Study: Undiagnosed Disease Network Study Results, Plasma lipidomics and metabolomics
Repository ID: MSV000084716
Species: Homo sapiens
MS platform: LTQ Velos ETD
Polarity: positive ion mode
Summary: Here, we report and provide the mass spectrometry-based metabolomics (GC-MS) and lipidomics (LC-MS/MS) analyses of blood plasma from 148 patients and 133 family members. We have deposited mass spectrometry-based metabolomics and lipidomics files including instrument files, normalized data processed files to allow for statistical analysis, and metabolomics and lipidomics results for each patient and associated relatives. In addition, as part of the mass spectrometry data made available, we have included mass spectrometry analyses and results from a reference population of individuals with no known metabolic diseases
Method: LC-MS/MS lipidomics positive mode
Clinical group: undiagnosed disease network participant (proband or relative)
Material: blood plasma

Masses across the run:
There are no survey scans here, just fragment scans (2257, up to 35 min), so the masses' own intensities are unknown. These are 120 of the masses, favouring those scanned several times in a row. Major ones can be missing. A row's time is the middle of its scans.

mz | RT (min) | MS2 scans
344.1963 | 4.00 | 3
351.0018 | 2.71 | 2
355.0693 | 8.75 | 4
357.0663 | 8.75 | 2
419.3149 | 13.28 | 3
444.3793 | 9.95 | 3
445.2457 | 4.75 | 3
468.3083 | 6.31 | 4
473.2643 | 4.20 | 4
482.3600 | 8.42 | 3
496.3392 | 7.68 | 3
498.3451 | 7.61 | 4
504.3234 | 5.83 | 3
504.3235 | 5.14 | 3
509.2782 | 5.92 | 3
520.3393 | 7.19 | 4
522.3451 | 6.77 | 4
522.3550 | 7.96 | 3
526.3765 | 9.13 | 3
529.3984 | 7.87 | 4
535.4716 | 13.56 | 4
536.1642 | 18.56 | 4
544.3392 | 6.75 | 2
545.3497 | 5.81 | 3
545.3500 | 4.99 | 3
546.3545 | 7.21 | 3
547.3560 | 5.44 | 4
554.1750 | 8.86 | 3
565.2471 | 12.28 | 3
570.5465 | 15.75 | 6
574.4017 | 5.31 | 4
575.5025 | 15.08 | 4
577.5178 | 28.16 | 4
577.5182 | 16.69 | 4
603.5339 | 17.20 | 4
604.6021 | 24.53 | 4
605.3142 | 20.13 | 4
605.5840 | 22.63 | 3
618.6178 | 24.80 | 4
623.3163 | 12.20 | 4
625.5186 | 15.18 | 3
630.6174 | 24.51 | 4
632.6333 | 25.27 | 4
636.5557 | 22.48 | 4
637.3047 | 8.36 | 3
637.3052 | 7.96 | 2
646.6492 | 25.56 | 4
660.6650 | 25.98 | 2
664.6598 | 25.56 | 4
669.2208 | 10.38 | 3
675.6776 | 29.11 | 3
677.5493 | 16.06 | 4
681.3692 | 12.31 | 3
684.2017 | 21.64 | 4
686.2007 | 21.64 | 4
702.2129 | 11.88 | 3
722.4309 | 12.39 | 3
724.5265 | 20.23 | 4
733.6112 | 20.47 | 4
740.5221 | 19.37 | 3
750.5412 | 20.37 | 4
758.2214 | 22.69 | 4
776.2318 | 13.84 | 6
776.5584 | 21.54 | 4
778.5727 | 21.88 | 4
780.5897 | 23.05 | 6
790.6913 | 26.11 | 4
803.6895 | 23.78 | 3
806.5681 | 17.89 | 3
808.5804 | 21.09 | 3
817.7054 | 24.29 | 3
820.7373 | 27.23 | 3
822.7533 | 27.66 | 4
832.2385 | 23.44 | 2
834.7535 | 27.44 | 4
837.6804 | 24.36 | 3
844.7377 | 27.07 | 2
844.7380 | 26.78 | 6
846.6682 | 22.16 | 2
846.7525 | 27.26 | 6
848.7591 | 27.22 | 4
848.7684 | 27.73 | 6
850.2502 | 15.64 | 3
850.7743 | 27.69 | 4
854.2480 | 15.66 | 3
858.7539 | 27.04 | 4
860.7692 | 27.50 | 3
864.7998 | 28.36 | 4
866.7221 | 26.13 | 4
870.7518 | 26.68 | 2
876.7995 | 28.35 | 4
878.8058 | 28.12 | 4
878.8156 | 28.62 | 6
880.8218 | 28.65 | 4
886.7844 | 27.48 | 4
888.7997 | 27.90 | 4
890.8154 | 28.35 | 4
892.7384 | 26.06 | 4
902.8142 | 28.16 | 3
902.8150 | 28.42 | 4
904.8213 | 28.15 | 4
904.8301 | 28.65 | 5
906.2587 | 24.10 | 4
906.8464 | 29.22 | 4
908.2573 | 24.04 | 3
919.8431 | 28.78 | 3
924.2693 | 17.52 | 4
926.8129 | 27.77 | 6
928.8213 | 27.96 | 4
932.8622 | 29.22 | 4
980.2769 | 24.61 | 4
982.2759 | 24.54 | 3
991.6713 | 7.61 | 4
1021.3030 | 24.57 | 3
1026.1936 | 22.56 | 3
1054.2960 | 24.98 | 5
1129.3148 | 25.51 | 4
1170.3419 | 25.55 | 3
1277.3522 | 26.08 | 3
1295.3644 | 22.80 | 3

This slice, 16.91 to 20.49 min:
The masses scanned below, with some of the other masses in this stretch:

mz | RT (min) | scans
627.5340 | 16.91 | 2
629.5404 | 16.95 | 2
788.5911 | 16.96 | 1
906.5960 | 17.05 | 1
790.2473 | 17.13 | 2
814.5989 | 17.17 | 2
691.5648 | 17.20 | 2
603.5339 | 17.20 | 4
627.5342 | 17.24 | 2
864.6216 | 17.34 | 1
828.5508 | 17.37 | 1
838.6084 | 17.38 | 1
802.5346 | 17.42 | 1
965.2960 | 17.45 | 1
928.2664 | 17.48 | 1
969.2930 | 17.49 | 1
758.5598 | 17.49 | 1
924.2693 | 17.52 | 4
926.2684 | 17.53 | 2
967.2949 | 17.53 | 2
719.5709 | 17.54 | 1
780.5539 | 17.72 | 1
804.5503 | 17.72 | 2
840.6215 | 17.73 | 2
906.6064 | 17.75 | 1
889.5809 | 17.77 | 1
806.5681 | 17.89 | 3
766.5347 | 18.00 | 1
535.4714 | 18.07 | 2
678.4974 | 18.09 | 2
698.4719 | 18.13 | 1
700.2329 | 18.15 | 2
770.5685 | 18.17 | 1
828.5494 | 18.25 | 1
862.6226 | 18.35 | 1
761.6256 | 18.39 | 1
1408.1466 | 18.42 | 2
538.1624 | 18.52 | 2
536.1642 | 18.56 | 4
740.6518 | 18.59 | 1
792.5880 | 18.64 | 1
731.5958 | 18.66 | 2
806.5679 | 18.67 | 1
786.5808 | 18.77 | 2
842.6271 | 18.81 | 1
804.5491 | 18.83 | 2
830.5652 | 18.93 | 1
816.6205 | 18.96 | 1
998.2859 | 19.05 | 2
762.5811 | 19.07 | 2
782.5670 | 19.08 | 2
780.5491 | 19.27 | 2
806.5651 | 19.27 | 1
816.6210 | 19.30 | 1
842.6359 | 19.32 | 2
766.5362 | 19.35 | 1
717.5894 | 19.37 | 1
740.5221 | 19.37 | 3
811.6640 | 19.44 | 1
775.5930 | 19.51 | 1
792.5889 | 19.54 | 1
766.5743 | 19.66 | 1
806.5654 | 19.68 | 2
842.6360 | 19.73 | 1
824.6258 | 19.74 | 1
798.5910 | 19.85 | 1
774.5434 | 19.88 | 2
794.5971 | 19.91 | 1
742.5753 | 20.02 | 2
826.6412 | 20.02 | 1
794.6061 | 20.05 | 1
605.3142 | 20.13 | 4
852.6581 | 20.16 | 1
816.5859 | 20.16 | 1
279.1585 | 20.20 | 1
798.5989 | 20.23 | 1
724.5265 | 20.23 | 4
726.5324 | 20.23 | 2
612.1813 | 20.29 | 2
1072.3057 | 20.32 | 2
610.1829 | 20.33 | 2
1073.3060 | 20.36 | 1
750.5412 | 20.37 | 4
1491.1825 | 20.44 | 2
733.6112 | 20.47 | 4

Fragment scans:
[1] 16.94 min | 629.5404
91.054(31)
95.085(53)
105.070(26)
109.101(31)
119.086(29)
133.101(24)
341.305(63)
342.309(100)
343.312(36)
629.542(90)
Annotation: Ion formula probably C41H71O4+. What was isolated is the M+2 isotope of that ion. (p = 0.79)

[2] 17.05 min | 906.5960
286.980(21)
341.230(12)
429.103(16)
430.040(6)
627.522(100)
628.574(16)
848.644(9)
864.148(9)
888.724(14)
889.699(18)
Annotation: Ion formula probably C47H87NO13P+. What was isolated is the M+2 isotope of that ion. (p = 0.61)

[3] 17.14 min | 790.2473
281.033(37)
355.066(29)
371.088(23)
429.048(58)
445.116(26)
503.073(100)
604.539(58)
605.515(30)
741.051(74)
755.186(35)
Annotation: Reads as siloxane background ion. This scan alone may not settle the call. (p = 0.93)

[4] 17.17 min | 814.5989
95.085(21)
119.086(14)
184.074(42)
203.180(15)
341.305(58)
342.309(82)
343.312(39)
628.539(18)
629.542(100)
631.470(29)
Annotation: By mass alone: 119.086 C9H11+, 95.085 C7H11+.

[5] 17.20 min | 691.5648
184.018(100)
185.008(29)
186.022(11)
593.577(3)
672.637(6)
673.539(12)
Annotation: Reads as inorganic or metal-containing ion. This scan alone may not settle the call. (p = 0.68)

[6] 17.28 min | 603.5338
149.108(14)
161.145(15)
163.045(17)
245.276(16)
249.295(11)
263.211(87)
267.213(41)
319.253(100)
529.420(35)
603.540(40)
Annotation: Ion formula probably C39H71O4+. This scan alone may not settle the call. Some main peaks are unassigned, so the spectrum may be mixed.

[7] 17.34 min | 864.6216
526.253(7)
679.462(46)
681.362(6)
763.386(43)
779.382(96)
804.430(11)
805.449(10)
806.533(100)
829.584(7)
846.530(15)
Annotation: Ion formula probably C46H90NO11S+. This scan alone may not settle the call. Some main peaks are unassigned, so the spectrum may be mixed.

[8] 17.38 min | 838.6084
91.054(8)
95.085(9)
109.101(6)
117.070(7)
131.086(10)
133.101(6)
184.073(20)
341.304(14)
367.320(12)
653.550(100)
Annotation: By mass alone: 133.101 C10H13+, 131.086 C10H11+, 117.070 C9H9+, 109.101 C8H13+, 95.085 C7H11+, 91.054 C7H7+.

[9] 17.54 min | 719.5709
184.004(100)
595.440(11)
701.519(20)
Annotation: Ion C39H80N2O7P+, likely [M+H]+ of C39H79N2O7P; structure open. This scan alone may not settle the call. (p = 0.71).
Assigned peaks: m/z 184.004 C6H5N2O3P+•

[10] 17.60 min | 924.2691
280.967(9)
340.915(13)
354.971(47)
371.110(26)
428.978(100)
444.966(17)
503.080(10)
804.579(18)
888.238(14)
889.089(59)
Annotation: Reads as siloxane background ion. This scan alone may not settle the call. (p = 0.93)

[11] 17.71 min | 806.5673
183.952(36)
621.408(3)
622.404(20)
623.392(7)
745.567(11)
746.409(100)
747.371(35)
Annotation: Ion formula probably C46H81NO8P+. This scan alone may not settle the call. Some main peaks are unassigned, so the spectrum may be mixed.

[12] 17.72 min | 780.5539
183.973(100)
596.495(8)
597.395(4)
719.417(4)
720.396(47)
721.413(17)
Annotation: Ion formula probably C44H79NO8P+. Some main peaks are unassigned, so the spectrum may be mixed.

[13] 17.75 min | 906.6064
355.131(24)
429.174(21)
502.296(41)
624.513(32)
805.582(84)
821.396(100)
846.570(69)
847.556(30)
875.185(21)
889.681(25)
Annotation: Ion formula probably C47H89NO13P+. Another ion of the same compound would help confirm this.

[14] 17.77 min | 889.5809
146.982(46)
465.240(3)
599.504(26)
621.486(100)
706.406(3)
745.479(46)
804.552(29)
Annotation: Tentatively the lipid PI 38:3 (C47H85O13P, [M+H]+). This scan alone may not settle the call. (p = 0.58).
Assigned peaks: m/z 804.552 C43H81O11P+•; m/z 621.486 C34H70O7P+; m/z 599.504 C39H67O4+

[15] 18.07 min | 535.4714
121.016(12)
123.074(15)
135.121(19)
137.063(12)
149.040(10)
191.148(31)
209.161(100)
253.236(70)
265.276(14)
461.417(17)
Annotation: Ion formula C34H63O4+; adduct and structure open. This scan alone may not settle the call. Some main peaks are unassigned, so the spectrum may be mixed.

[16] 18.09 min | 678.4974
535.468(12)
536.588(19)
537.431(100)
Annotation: Ion formula probably C36H71NO8P+. What was isolated is the M+2 isotope of that ion. (p = 0.69)

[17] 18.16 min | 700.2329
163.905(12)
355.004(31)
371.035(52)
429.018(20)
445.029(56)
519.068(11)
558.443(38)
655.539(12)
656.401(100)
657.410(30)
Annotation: Reads as siloxane background ion. This scan alone may not settle the call. (p = 0.93)

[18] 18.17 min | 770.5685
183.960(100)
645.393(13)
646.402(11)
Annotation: Ion formula probably C43H81NO8P+. Some main peaks are unassigned, so the spectrum may be mixed.

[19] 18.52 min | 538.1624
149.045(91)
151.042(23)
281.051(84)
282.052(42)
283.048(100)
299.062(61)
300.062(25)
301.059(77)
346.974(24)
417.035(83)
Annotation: By mass alone: 149.045 C5H9O5+.

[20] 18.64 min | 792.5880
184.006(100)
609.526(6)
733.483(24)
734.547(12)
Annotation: Ion formula probably C46H83NO7P+. This scan alone may not settle the call. (p = 0.83).
Assigned peaks: m/z 734.547 C43H77NO6P+ (C3H6O lost); m/z 609.526 C41H69O3+ (C5H14NO4P lost)

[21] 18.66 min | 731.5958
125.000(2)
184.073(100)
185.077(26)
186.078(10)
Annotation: Tentatively the lipid SM 36:2;O2 (C41H81N2O6P, [M+H]+). What was isolated is the M+2 isotope of that ion. (p = 0.57)

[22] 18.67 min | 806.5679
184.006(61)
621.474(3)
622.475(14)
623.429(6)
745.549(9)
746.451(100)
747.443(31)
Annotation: Ion formula probably C46H81NO8P+. Some main peaks are unassigned, so the spectrum may be mixed.

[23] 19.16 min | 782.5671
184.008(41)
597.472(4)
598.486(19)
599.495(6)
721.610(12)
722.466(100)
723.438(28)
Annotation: Ion formula probably C44H81NO8P+. This scan alone may not settle the call. Some main peaks are unassigned, so the spectrum may be mixed.

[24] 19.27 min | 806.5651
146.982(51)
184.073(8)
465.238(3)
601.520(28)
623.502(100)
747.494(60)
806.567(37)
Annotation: Likely the lipid PC 36:3 (C44H82NO8P, [M+Na]+). (p = 0.84).
Assigned peaks: m/z 806.567 precursor; m/z 747.494 C41H73NaO8P+ (C3H9N lost); m/z 601.520 C39H69O4+; m/z 146.982 C2H5NaO4P+

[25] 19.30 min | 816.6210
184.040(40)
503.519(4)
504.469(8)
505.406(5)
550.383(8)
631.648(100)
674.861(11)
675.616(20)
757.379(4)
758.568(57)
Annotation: Ion formula probably C44H87N3O8P+. Another ion of the same compound would help confirm this. (p = 0.66).
Assigned peaks: m/z 758.568 C42H81NO8P+ (C2H6N2 lost); m/z 631.648 C42H83N2O+ (C2H4NO7P lost); m/z 184.040 C11H6NO2+

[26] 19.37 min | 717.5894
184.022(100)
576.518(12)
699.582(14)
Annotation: Ion formula probably C40H82N2O6P+. This scan alone may not settle the call. Some main peaks are unassigned, so the spectrum may be mixed.

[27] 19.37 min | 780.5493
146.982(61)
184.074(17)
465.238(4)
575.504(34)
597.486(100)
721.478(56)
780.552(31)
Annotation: Ion C42H80NNaO8P+, likely [M+Na]+ of C42H80NO8P; structure open. (p = 0.83). Class: Glycerophospholipids.
Assigned peaks: m/z 780.552 precursor; m/z 721.478 C39H71NaO8P+ (C3H9N lost); m/z 575.504 C37H67O4+; m/z 146.982 C2H5NaO4P+

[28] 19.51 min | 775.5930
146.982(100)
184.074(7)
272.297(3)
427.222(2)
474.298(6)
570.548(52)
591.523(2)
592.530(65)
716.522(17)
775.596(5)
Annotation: Ion formula probably C42H84N2O8P+. This scan alone may not settle the call. (p = 0.72).
Assigned peaks: m/z 775.596 precursor; m/z 716.522 C39H75NO8P+ (C3H9N lost); m/z 592.530 C37H70NO4+ (C5H14NO4P lost); m/z 570.548 C38H70N2O+•; m/z 474.298 C24H45NO6P+; m/z 184.074 C5H15NO4P+

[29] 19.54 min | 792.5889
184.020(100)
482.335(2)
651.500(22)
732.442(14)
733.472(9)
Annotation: Ion formula probably C46H83NO7P+. Some main peaks are unassigned, so the spectrum may be mixed.

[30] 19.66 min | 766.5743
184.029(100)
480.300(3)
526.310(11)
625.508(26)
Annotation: Ion formula probably C44H81NO7P+. This scan alone may not settle the call. (p = 0.70).
Assigned peaks: m/z 625.508 C40H67NO4+•; m/z 184.029 C8H9O3P+•

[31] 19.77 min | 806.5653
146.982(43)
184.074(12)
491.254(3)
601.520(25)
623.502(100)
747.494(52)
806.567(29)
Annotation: Likely the lipid PC 36:3 (C44H82NO8P, [M+Na]+). (p = 0.84).
Assigned peaks: m/z 806.567 precursor; m/z 747.494 C41H73NaO8P+ (C3H9N lost); m/z 601.520 C39H69O4+; m/z 146.982 C2H5NaO4P+

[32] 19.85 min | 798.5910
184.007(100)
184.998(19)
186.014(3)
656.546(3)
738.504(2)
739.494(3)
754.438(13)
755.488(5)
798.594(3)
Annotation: Ion formula probably C45H83NO8P+. What was isolated is the M+2 isotope of that ion. (p = 0.58)

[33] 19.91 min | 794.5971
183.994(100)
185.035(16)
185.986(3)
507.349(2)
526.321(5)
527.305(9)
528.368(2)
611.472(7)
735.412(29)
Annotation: Ion formula probably C46H83NO7P+. What was isolated is the M+2 isotope of that ion. (p = 0.55)

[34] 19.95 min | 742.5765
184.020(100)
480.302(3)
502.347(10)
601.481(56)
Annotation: Ion formula probably C42H81NO7P+. This scan alone may not settle the call. Some main peaks are unassigned, so the spectrum may be mixed.

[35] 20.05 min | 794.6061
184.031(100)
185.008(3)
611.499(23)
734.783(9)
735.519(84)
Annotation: Ion formula probably C46H85NO7P+. This scan alone may not settle the call.

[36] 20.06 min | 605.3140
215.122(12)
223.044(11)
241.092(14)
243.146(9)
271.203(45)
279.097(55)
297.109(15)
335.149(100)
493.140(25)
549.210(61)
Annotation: Ion formula C33H51O6P2+; adduct and structure open. This scan alone may not settle the call.

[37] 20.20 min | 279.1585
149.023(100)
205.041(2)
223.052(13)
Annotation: Ion C16H23O4+, likely [M+H]+ of C16H22O4; structure open. (p = 0.79). Class: Benzene and substituted derivatives.
Assigned peaks: m/z 149.023 C8H5O3+ (C8H18O lost)
Structure candidates for C16H22O4 [M+H]+, most likely first: 0.27 Dibutyl phthalate, CCCCOC(=O)c1ccccc1C(=O)OCCCC; 0.08 Diisobutyl phthalate, CC(C)COC(=O)c1ccccc1C(=O)OCC(C)C; 0.06 Octyl hydrogen phthalate, CCCCCCCCOC(=O)c1ccccc1C(=O)O; 0.59 not listed

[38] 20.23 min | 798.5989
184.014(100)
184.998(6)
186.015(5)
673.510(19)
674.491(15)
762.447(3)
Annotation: Ion formula probably C45H85NO8P+. (p = 0.74) Class: Glycerophospholipids. This scan alone may not settle the call.

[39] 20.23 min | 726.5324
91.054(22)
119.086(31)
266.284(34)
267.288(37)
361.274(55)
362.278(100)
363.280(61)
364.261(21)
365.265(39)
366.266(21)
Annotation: Ion formula probably C41H75NO7P+. What was isolated is the M+2 isotope of that ion. (p = 0.56)

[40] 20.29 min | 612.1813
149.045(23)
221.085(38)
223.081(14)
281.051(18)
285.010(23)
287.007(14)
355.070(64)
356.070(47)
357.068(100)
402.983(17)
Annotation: By mass alone: 149.045 C5H9O5+.

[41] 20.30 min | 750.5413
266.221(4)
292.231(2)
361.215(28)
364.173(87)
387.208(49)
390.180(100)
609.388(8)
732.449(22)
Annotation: Ion formula probably C43H77NO7P+. This scan alone may not settle the call. (p = 0.78).
Assigned peaks: m/z 390.180 C18H31O7P+•; m/z 387.208 C23H32O3P+; m/z 361.215 C25H29O2+

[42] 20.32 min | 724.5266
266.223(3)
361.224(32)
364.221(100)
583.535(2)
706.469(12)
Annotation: Ion formula probably C41H75NO7P+. This scan alone may not settle the call.

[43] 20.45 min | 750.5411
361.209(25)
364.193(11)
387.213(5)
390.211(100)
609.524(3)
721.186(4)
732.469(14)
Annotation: Tentatively the lipid PE 38:4 (C43H78NO8P, [M+H-H2O]+). (p = 0.68)

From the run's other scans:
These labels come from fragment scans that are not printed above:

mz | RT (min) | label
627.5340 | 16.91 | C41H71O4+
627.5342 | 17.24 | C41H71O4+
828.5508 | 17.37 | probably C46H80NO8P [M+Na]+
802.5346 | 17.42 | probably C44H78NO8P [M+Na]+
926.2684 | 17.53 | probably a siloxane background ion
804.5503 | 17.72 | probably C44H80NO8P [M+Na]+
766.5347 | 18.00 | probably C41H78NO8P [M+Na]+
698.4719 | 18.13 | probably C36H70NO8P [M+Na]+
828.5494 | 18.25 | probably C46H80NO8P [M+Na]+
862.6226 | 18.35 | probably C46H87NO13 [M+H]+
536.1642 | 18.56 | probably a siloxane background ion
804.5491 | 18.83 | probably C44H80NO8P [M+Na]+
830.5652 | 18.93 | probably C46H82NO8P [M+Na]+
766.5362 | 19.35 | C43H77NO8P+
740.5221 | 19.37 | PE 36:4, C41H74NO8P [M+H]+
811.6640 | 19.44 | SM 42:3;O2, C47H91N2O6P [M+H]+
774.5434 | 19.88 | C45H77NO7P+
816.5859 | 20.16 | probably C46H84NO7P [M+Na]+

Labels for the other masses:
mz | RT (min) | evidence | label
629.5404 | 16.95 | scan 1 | perhaps an isotope peak of C41H71O4+
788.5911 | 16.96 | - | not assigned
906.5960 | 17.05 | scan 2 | perhaps an isotope peak of C47H87NO13P+
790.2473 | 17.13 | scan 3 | probably a siloxane background ion
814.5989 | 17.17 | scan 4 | not assigned
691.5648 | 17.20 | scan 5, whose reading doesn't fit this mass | not assigned
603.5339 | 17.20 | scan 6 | tentatively C39H71O4+ (the spectrum may be mixed)
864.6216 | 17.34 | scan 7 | tentatively C46H90NO11S+ (the spectrum may be mixed)
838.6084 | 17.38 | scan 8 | not assigned
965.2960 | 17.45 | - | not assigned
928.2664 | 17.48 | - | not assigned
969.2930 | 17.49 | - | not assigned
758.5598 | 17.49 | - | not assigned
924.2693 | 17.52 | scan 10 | probably a siloxane background ion
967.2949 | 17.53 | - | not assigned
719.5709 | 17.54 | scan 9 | probably C39H79N2O7P [M+H]+
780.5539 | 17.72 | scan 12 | tentatively C44H79NO8P+ (the spectrum may be mixed)
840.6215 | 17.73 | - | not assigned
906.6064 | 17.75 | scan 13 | tentatively C47H89NO13P+
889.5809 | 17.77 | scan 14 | tentatively PI 38:3, C47H85O13P [M+H]+
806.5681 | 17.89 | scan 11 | tentatively C46H81NO8P+ (the spectrum may be mixed)
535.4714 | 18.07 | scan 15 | probably C34H63O4+ (the spectrum may be mixed)
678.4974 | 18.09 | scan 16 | perhaps an isotope peak of C36H71NO8P+
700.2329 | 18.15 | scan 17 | probably a siloxane background ion
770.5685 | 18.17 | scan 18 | tentatively C43H81NO8P+ (the spectrum may be mixed)
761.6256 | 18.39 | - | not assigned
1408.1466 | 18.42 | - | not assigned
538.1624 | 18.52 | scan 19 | not assigned
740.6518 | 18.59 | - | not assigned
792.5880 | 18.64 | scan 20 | tentatively C46H83NO7P+
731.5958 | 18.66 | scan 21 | perhaps an isotope peak of C41H82N2O6P+
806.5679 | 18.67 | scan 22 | tentatively C46H81NO8P+ (the spectrum may be mixed)
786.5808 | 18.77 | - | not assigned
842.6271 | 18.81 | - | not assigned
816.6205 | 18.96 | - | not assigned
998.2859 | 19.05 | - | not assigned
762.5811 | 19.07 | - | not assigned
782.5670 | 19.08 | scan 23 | tentatively C44H81NO8P+ (the spectrum may be mixed)
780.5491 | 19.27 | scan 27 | probably C42H80NO8P [M+Na]+
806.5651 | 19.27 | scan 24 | likely PC 36:3, C44H82NO8P [M+Na]+
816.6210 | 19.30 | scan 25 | tentatively C44H87N3O8P+
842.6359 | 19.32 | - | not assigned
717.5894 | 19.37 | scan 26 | tentatively C40H82N2O6P+ (the spectrum may be mixed)
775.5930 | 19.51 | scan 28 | tentatively C42H84N2O8P+
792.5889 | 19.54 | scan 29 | tentatively C46H83NO7P+ (the spectrum may be mixed)
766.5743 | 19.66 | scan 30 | tentatively C44H81NO7P+
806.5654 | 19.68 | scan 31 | likely PC 36:3, C44H82NO8P [M+Na]+
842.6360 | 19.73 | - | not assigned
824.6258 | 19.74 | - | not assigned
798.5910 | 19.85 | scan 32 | perhaps an isotope peak of C45H83NO8P+
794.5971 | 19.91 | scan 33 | perhaps an isotope peak of C46H83NO7P+
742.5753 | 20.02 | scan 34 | tentatively C42H81NO7P+ (the spectrum may be mixed)
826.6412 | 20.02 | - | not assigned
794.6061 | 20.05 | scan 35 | tentatively C46H85NO7P+
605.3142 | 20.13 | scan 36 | probably C33H51O6P2+
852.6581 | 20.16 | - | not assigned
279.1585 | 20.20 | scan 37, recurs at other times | probably C16H22O4 [M+H]+ (perhaps background, or a peak's tail)
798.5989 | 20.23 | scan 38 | tentatively C45H85NO8P+
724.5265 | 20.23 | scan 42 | tentatively C41H75NO7P+
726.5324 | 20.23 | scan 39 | perhaps an isotope peak of C41H75NO7P+
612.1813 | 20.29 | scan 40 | not assigned
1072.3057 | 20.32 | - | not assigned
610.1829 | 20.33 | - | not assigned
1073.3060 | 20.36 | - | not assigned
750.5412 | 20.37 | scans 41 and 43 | tentatively PE 38:4, C43H78NO8P [M+H-H2O]+
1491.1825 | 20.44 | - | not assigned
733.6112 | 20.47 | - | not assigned